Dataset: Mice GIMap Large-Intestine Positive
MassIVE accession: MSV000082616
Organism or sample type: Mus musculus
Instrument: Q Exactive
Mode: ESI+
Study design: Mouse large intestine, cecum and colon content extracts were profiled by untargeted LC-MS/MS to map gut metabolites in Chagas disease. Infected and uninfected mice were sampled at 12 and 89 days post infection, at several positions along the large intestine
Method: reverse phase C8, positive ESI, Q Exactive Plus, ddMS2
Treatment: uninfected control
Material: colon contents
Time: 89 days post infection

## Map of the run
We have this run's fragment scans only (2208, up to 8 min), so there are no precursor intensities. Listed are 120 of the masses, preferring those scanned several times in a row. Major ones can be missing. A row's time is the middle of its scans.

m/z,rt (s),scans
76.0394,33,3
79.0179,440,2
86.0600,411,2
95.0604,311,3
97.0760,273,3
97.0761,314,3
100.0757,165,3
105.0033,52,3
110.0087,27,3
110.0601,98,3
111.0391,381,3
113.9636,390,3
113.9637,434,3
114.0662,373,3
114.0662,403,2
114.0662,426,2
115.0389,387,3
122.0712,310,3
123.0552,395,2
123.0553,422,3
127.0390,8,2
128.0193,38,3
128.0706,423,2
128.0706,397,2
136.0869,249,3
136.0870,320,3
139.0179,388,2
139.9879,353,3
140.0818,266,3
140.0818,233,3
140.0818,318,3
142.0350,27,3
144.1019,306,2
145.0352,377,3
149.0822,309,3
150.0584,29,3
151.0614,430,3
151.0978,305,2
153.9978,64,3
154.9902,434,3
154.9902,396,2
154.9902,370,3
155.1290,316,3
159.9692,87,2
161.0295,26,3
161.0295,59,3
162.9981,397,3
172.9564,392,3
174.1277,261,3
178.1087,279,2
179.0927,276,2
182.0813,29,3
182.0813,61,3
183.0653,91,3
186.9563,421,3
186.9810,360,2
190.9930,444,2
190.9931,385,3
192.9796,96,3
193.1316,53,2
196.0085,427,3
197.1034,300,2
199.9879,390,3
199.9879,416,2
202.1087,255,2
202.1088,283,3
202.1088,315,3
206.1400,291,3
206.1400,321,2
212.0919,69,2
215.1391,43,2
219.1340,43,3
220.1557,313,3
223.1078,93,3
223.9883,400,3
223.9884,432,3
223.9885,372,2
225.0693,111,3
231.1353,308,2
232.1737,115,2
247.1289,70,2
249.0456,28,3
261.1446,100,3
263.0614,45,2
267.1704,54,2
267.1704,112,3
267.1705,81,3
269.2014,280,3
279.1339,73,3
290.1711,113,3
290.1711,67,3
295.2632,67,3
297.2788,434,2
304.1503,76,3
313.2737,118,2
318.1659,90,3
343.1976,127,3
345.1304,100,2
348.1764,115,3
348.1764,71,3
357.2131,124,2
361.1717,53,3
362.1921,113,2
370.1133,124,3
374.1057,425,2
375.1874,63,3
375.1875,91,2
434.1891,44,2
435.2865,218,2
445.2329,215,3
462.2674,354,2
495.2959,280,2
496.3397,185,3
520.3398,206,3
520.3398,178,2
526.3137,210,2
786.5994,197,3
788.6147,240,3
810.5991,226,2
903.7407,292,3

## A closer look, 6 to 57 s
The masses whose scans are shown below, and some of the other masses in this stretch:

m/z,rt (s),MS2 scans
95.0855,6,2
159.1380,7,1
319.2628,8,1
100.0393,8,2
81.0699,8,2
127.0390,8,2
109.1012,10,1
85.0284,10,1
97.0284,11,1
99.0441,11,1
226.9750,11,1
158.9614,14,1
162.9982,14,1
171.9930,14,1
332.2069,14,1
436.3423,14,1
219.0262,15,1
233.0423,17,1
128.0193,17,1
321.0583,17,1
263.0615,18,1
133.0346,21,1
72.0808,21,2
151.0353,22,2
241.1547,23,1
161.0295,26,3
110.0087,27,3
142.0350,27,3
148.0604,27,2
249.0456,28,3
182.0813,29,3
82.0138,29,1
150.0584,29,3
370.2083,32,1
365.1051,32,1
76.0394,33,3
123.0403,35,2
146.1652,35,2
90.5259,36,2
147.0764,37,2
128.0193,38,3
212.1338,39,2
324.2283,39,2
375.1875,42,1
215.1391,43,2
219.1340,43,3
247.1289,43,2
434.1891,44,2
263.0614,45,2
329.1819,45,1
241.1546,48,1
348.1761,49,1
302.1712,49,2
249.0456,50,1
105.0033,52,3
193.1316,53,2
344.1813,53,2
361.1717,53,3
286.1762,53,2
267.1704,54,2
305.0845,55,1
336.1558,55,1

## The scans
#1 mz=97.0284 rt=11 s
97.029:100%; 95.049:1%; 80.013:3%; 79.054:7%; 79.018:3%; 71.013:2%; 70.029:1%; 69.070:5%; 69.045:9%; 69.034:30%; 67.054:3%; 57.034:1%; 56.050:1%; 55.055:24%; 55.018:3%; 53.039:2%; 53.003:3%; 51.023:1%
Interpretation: Composition C5H5O2+; not identified further. May be an in-source fragment.

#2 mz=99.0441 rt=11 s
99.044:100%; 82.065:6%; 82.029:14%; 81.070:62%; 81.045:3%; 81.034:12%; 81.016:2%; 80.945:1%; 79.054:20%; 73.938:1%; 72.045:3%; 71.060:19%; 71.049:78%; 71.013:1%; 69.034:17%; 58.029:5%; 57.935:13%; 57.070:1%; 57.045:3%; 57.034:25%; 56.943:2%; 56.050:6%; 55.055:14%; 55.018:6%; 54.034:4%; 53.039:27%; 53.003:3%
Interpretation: Likely formula C5H6O2 ([M+H]+, ion C5H7O2+).
Structure candidates for C5H6O2 [M+H]+, most likely first: 3,3-dimethylcyclopropane-1,2-dione, CC1(C)C(=O)C1=O: 8% | 1-(3-methyloxiren-2-yl)ethanone, CC(=O)C1=C(C)O1: 4% | CC1C=CC(=O)O1: 4% | something else: 84%
Annotated peaks: m/z 99.044 precursor | m/z 81.034 C5H5O+ (loss of H2O) | m/z 71.049 C4H7O+ (loss of CO) | m/z 69.034 C4H5O+ (loss of CH2O) | m/z 57.034 C3H5O+ (loss of C2H2O) | m/z 55.055 C4H7+ (loss of CO2) | m/z 55.018 C3H3O+ (loss of C2H4O) | m/z 53.039 C4H5+ (loss of CH2O2)

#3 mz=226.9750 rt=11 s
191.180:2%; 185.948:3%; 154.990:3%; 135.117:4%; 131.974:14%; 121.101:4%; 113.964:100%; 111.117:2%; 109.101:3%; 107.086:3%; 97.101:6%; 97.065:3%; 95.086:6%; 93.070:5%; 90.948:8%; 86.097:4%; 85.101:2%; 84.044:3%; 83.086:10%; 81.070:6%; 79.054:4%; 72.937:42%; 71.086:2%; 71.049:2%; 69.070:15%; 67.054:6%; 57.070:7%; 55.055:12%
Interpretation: Reads as iron adduct ion (FeC6H7N2O4+).

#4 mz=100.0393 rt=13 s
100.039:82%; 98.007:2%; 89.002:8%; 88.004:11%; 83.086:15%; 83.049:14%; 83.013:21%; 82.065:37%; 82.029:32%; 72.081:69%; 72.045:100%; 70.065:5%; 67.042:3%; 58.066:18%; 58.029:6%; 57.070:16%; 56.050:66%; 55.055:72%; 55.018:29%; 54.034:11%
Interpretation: Likely formula C4H5NO2 ([M+H]+, ion C4H6NO2+).
Structure candidates for C4H5NO2 [M+H]+, most likely first: 5-iminooxolan-2-one, N=C1CCC(=O)O1: 38% | Succinimide, O=C1CCC(=O)N1: 17% | tetramic acid, O=C1CC(O)=CN1: 5% | something else: 40%
Annotated peaks: m/z 100.039 precursor | m/z 83.013 C4H3O2+ (loss of NH3) | m/z 82.029 C4H4NO+ (loss of H2O) | m/z 72.045 C3H6NO+ (loss of CO) | m/z 58.029 C2H4NO+ (loss of C2H2O) | m/z 56.050 C3H6N+ (loss of CO2) | m/z 55.018 C3H3O+ (loss of CH3NO) | m/z 54.034 C3H4N+ (loss of CH2O2)

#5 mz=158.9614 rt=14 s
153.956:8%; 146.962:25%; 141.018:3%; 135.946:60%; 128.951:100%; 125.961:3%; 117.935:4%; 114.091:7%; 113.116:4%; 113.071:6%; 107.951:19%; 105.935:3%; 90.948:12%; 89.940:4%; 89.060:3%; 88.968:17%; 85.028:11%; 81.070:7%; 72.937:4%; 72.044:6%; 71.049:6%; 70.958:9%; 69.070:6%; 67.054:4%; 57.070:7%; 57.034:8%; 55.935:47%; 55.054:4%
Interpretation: Likely salt cluster ion.

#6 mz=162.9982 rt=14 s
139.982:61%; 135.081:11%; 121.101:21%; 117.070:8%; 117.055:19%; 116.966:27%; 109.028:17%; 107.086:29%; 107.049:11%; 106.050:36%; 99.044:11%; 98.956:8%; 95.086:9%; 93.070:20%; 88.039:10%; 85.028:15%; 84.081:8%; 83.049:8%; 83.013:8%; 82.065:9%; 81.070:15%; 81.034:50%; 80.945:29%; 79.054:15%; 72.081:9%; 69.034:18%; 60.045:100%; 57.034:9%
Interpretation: Likely inorganic or metal-containing ion. A better scan would help confirm this.

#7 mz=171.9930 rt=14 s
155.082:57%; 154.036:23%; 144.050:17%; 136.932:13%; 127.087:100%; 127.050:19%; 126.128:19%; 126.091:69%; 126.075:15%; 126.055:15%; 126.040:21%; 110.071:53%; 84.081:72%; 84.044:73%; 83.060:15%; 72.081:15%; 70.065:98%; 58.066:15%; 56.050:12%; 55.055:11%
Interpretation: Reads as iron adduct ion (FeC4H8N2O2+). A better scan would help confirm this.

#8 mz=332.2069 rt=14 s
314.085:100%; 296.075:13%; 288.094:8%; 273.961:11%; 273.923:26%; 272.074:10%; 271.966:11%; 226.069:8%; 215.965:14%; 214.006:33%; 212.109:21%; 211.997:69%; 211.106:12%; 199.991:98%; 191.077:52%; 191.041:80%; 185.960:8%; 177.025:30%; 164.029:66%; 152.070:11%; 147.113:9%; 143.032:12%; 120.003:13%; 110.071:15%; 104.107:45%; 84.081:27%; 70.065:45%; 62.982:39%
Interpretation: Ion formula probably C16H30NO6+. The call may need more than this one scan. Much of the strong signal is not assigned to this ion.

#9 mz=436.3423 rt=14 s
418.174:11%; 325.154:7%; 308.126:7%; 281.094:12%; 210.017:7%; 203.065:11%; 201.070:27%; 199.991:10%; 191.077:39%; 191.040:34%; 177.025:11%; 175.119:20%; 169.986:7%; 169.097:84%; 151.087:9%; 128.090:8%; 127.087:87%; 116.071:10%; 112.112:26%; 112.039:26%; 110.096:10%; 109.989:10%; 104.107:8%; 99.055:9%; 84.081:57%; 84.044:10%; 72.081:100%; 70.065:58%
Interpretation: Composition C26H46NO4+; not identified further. A better scan would help confirm this.

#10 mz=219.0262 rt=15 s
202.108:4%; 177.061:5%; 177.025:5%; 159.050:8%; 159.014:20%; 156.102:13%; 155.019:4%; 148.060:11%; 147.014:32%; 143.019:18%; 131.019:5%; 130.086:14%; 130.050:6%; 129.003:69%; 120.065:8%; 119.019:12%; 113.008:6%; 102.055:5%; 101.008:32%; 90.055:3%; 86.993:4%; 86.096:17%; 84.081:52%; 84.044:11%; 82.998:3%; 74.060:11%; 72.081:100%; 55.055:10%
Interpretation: Small ions: 102.055 C4H8NO2+, 84.044 C4H6NO+, 74.060 C3H8NO+. Formula: undetermined. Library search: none.

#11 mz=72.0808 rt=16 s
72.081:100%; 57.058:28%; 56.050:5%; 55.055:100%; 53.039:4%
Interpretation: Composition C4H10N+; not identified further.
Annotated peaks: m/z 72.081 precursor | m/z 56.050 C3H6N+ (loss of CH4) | m/z 55.055 C4H7+ (loss of NH3)

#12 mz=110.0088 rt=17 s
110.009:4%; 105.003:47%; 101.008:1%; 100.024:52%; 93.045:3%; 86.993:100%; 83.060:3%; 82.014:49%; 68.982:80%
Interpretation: Reads as magnesium adduct ion (MgC3H4NO2+).

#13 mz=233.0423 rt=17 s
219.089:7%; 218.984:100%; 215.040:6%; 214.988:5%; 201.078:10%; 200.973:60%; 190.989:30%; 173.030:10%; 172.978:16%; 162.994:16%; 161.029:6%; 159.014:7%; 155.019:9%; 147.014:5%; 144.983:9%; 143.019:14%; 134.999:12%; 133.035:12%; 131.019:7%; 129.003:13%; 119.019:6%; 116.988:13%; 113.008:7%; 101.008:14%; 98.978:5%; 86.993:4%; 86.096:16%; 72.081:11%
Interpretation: Small ions: 72.081 C4H10N+. Formula: undetermined. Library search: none.

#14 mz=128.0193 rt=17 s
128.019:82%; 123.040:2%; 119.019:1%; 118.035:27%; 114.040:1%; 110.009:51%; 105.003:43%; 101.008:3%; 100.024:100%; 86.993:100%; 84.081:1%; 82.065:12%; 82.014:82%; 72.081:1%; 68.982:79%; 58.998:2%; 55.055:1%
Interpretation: Reads as magnesium adduct ion (MgC3H6NO3+).

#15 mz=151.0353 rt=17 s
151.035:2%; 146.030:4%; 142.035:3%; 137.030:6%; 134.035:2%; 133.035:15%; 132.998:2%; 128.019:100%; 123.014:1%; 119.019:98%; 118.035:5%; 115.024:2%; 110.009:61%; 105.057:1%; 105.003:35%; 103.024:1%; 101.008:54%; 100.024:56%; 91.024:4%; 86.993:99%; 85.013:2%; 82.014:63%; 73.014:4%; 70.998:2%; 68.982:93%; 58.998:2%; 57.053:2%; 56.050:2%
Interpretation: Reads as magnesium adduct ion (MgC5H7N2O2+).

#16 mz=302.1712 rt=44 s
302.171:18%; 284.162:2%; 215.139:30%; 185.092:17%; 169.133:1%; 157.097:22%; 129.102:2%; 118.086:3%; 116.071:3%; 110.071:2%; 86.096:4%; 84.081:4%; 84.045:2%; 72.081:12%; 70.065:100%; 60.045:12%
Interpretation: Likely Ser-Pro-Val, CC(C)C(NC(=O)C1CCCN1C(=O)C(N)CO)C(=O)O or a close isomer (C13H23N3O5, [M+H]+). Class: Carboxylic acids and derivatives.
Annotated peaks: m/z 302.171 precursor | m/z 215.139 C10H19N2O3+ (loss of C3H5NO2) | m/z 185.092 C8H13N2O3+ (loss of C5H11NO2) | m/z 157.097 C7H13N2O2+ (loss of C6H11NO3) | m/z 84.081 C5H10N+ | m/z 72.081 C4H10N+ | m/z 70.065 C4H8N+ | m/z 60.045 C2H6NO+

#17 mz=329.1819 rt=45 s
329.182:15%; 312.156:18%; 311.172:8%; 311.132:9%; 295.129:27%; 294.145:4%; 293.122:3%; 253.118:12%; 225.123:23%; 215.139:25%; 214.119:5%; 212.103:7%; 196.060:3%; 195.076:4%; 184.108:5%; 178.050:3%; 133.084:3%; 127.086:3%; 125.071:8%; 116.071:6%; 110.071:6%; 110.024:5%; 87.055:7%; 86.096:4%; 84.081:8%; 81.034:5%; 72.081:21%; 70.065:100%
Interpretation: Likely Asn-Pro-Val, CC(C)C(NC(=O)C1CCCN1C(=O)C(N)CC(N)=O)C(=O)O or a close isomer (C14H24N4O5, [M+H]+).
Annotated peaks: m/z 329.182 precursor | m/z 312.156 C14H22N3O5+ (loss of NH3) | m/z 311.172 C14H23N4O4+ (loss of H2O) | m/z 294.145 C14H20N3O4+ (loss of H2O + NH3) | m/z 253.118 C12H17N2O4+ (loss of C2H8N2O) | m/z 225.123 C11H17N2O3+ (loss of C3H8N2O2) | m/z 215.139 C10H19N2O3+ (loss of C4H6N2O2) | m/z 214.119 C9H16N3O3+ (loss of C5H9NO2) | m/z 212.103 C9H14N3O3+ (loss of C5H11NO2) | m/z 184.108 C8H14N3O2+ (loss of C6H11NO3) | m/z 125.071 C6H9N2O+ | m/z 116.071 C5H10NO2+ | m/z 110.071 C5H8N3+ | m/z 110.024 C5H4NO2+ | m/z 87.055 C3H7N2O+ | m/z 86.096 C5H12N+ | m/z 84.081 C5H10N+ | m/z 81.034 C5H5O+ | m/z 72.081 C4H10N+ | m/z 70.065 C4H8N+

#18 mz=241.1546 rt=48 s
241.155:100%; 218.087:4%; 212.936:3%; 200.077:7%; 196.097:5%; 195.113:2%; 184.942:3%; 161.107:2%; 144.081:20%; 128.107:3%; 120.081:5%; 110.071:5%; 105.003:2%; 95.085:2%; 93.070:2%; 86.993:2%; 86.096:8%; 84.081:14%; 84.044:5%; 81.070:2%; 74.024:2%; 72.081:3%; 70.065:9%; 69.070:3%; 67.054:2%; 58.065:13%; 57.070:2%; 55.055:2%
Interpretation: Ion formula probably C12H21N2O3+.
Annotated peaks: m/z 241.155 precursor | m/z 196.097 C10H14NO3+ (loss of C2H7N) | m/z 195.113 C10H15N2O2+ (loss of C2H6O) | m/z 161.107 C10H13N2+ | m/z 144.081 C10H10N+ | m/z 128.107 C7H14NO+ (loss of C5H7NO2) | m/z 120.081 C8H10N+ (loss of C4H11NO3) | m/z 95.085 C7H11+ (loss of C5H10N2O3) | m/z 93.070 C7H9+ (loss of C5H12N2O3) | m/z 86.096 C5H12N+ (loss of C7H9NO3) | m/z 84.081 C5H10N+ (loss of C7H11NO3) | m/z 84.044 C4H6NO+ (loss of C8H15NO2) | m/z 81.070 C6H9+ (loss of C6H12N2O3) | m/z 74.024 C2H4NO2+ (loss of C10H17NO) | m/z 72.081 C4H10N+ (loss of C8H11NO3) | m/z 70.065 C4H8N+ (loss of C8H13NO3) | m/z 69.070 C5H9+ (loss of C7H12N2O3) | m/z 67.054 C5H7+ (loss of C7H14N2O3) | m/z 58.065 C3H8N+ (loss of C9H13NO3) | m/z 57.070 C4H9+ (loss of C8H12N2O3) | m/z 55.055 C4H7+ (loss of C8H14N2O3)

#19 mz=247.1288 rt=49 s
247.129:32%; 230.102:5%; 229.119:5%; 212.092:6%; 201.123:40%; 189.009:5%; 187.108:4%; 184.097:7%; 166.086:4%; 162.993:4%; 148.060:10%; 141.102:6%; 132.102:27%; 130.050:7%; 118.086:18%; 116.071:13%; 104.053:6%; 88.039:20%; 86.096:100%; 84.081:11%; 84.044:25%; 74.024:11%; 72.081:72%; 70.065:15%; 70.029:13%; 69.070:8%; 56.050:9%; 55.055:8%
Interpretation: Likely formula C10H18N2O5 ([M+H]+, ion C10H19N2O5+). Class: Carboxylic acids and derivatives.
Annotated peaks: m/z 247.129 precursor | m/z 230.102 C10H16NO5+ (loss of NH3) | m/z 229.119 C10H17N2O4+ (loss of H2O) | m/z 212.092 C10H14NO4+ (loss of H2O + NH3) | m/z 201.123 C9H17N2O3+ (loss of CH2O2) | m/z 187.108 C8H15N2O3+ (loss of C2H4O2) | m/z 184.097 C9H14NO3+ (loss of CH5NO2) | m/z 166.086 C9H12NO2+ | m/z 148.060 C5H10NO4+ (loss of C5H9NO) | m/z 141.102 C7H13N2O+ (loss of C3H6O4) | m/z 132.102 C6H14NO2+ (loss of C4H5NO3) | m/z 130.050 C5H8NO3+ (loss of C5H11NO2) | m/z 118.086 C5H12NO2+ (loss of C5H7NO3) | m/z 116.071 C5H10NO2+ (loss of C5H9NO3) | m/z 88.039 C3H6NO2+ (loss of C7H13NO3) | m/z 86.096 C5H12N+ (loss of C5H7NO5) | m/z 84.081 C5H10N+ (loss of C5H9NO5) | m/z 84.044 C4H6NO+ (loss of C6H13NO4) | m/z 74.024 C2H4NO2+ (loss of C8H15NO3) | m/z 72.081 C4H10N+ (loss of C6H9NO5) | m/z 70.065 C4H8N+ (loss of C6H11NO5) | m/z 70.029 C3H4NO+ (loss of C7H15NO4) | m/z 69.070 C5H9+ (loss of C5H10N2O5) | m/z 56.050 C3H6N+ (loss of C7H13NO5) | m/z 55.055 C4H7+ (loss of C6H12N2O5)

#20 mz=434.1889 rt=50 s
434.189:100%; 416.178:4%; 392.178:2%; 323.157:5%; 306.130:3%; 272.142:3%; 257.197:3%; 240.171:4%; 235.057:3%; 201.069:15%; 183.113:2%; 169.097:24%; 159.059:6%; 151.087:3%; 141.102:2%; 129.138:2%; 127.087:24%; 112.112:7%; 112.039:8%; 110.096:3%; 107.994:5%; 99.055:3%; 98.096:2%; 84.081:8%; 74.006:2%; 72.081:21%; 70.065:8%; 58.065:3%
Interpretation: Likely formula C17H31N5O4S2 ([M+H]+, ion C17H32N5O4S2+). Class: Carboxylic acids and derivatives.
Annotated peaks: m/z 434.189 precursor | m/z 416.178 C17H30N5O3S2+ (loss of H2O) | m/z 392.178 C15H30N5O3S2+ (loss of C2H2O) | m/z 323.157 C12H27N4O2S2+ (loss of C5H5NO2) | m/z 306.130 C12H24N3O2S2+ (loss of C5H8N2O2) | m/z 272.142 C12H22N3O2S+ (loss of C5H10N2O2S) | m/z 257.197 C12H25N4O2+ (loss of C5H7NO2S2) | m/z 240.171 C12H22N3O2+ (loss of C5H10N2O2S2) | m/z 183.113 C9H15N2O2+ | m/z 169.097 C8H13N2O2+ | m/z 159.059 C6H11N2OS+ | m/z 151.087 C8H11N2O+ | m/z 141.102 C7H13N2O+ | m/z 129.138 C7H17N2+ | m/z 127.087 C6H11N2O+ | m/z 112.112 C7H14N+ | m/z 112.039 C5H6NO2+ | m/z 110.096 C7H12N+ | m/z 107.994 C2H6NS2+ | m/z 99.055 C4H7N2O+ | m/z 98.096 C6H12N+ | m/z 84.081 C5H10N+ | m/z 74.006 C2H4NS+ | m/z 72.081 C4H10N+ | m/z 70.065 C4H8N+ | m/z 58.065 C3H8N+

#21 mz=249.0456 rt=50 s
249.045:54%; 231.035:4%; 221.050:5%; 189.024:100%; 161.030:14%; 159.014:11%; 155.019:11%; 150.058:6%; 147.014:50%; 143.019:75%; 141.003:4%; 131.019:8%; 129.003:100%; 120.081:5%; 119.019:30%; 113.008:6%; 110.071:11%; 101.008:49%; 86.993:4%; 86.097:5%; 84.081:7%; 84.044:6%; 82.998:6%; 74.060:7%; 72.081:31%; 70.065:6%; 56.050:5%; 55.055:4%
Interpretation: Neutral losses: C2H4O2 to 189.024. Formula: undetermined. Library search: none.

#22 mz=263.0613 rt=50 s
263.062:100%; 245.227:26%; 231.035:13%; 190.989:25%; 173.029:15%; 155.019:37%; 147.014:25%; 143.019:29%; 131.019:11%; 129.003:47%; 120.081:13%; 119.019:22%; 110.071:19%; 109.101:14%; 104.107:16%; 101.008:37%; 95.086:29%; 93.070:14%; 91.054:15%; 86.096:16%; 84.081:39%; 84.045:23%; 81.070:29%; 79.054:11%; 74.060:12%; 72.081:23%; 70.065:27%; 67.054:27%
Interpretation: Neutral losses: CH4O to 231.035, C5H8O4 to 131.019, C6H10O5 to 101.008. Small ions: 120.081 C8H10N+, 110.071 C5H8N3+, 84.045 C4H6NO+, 70.065 C4H8N+. Possible markers: 120.081 (phenylalanine immonium), 110.071 (histidine immonium), 84.045 (glutamate or glutamine fragment). Formula: undetermined. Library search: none.

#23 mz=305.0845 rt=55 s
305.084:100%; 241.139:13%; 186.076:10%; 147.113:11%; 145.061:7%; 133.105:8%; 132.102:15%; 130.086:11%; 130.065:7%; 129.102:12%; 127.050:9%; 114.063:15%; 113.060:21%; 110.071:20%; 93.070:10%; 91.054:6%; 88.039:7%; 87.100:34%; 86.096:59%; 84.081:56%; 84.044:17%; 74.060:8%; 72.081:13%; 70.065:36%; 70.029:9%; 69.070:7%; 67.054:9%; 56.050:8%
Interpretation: Small ions: 145.061 C5H9N2O3+, 130.086 C6H12NO2+, 127.050 C5H7N2O2+, 113.060 C6H9O2+, 110.071 C5H8N3+, 93.070 C7H9+, 91.054 C7H7+, 88.039 C3H6NO2+, 86.096 C5H12N+, 84.081 C5H10N+, 84.044 C4H6NO+, 74.060 C3H8NO+, 72.081 C4H10N+, 70.065 C4H8N+, 70.029 C3H4NO+, 69.070 C5H9+, 67.054 C5H7+, 56.050 C3H6N+. Possible markers: 110.071 (histidine immonium), 86.096 (leucine or isoleucine immonium), 84.081 (lysine or pipecolate immonium). Formula: undetermined. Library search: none.

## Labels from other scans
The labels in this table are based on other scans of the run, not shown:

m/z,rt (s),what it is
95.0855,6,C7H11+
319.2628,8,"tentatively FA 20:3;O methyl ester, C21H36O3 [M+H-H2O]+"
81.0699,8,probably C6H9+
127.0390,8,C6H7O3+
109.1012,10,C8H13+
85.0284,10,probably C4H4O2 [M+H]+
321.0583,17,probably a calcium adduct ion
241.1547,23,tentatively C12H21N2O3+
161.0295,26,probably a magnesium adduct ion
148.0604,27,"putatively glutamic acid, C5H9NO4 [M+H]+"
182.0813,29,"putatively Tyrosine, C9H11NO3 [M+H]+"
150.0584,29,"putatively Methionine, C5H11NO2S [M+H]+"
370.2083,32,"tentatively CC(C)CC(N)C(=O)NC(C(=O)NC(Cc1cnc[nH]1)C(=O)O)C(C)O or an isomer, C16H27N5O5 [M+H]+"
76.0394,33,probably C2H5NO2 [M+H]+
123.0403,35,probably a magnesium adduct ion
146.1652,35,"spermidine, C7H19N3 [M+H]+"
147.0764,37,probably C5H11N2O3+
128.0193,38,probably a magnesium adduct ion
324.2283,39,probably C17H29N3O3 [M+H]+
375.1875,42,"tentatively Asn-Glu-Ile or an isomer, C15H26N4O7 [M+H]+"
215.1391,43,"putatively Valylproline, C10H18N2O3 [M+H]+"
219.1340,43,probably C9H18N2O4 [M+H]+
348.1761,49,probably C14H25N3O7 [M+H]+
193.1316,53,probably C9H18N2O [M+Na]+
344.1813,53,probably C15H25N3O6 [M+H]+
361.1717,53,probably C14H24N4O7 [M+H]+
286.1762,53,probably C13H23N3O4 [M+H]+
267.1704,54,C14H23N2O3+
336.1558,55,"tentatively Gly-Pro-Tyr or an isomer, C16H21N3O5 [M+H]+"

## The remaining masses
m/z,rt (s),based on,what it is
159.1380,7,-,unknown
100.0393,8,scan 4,probably C4H5NO2 [M+H]+
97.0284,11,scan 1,probably C5H5O2+
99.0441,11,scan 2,probably C5H6O2 [M+H]+
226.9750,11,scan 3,probably an iron adduct ion
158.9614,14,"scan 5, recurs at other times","probably a salt cluster ion (perhaps background, or a peak's tail)"
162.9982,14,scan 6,probably an inorganic or metal-containing ion
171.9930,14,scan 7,probably an iron adduct ion
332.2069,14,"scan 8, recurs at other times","tentatively C16H30NO6+ (the spectrum may be mixed) (perhaps background, or a peak's tail)"
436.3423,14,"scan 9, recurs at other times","probably C26H46NO4+ (perhaps background, or a peak's tail)"
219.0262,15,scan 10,unknown
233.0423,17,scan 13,unknown
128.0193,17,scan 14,probably a magnesium adduct ion
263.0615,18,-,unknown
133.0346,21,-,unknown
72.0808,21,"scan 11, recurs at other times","C4H10N+ (perhaps background, or a peak's tail)"
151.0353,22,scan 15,probably a magnesium adduct ion
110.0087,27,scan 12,probably a magnesium adduct ion
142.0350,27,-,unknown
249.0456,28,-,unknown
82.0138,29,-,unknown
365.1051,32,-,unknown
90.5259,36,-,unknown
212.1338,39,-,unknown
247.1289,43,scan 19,probably C10H18N2O5 [M+H]+
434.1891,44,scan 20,probably C17H31N5O4S2 [M+H]+
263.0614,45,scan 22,unknown
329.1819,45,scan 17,"likely Asn-Pro-Val or an isomer, C14H24N4O5 [M+H]+"
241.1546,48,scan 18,tentatively C12H21N2O3+
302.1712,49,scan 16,"likely Ser-Pro-Val or an isomer, C13H23N3O5 [M+H]+"
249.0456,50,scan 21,unknown
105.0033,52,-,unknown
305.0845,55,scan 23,unknown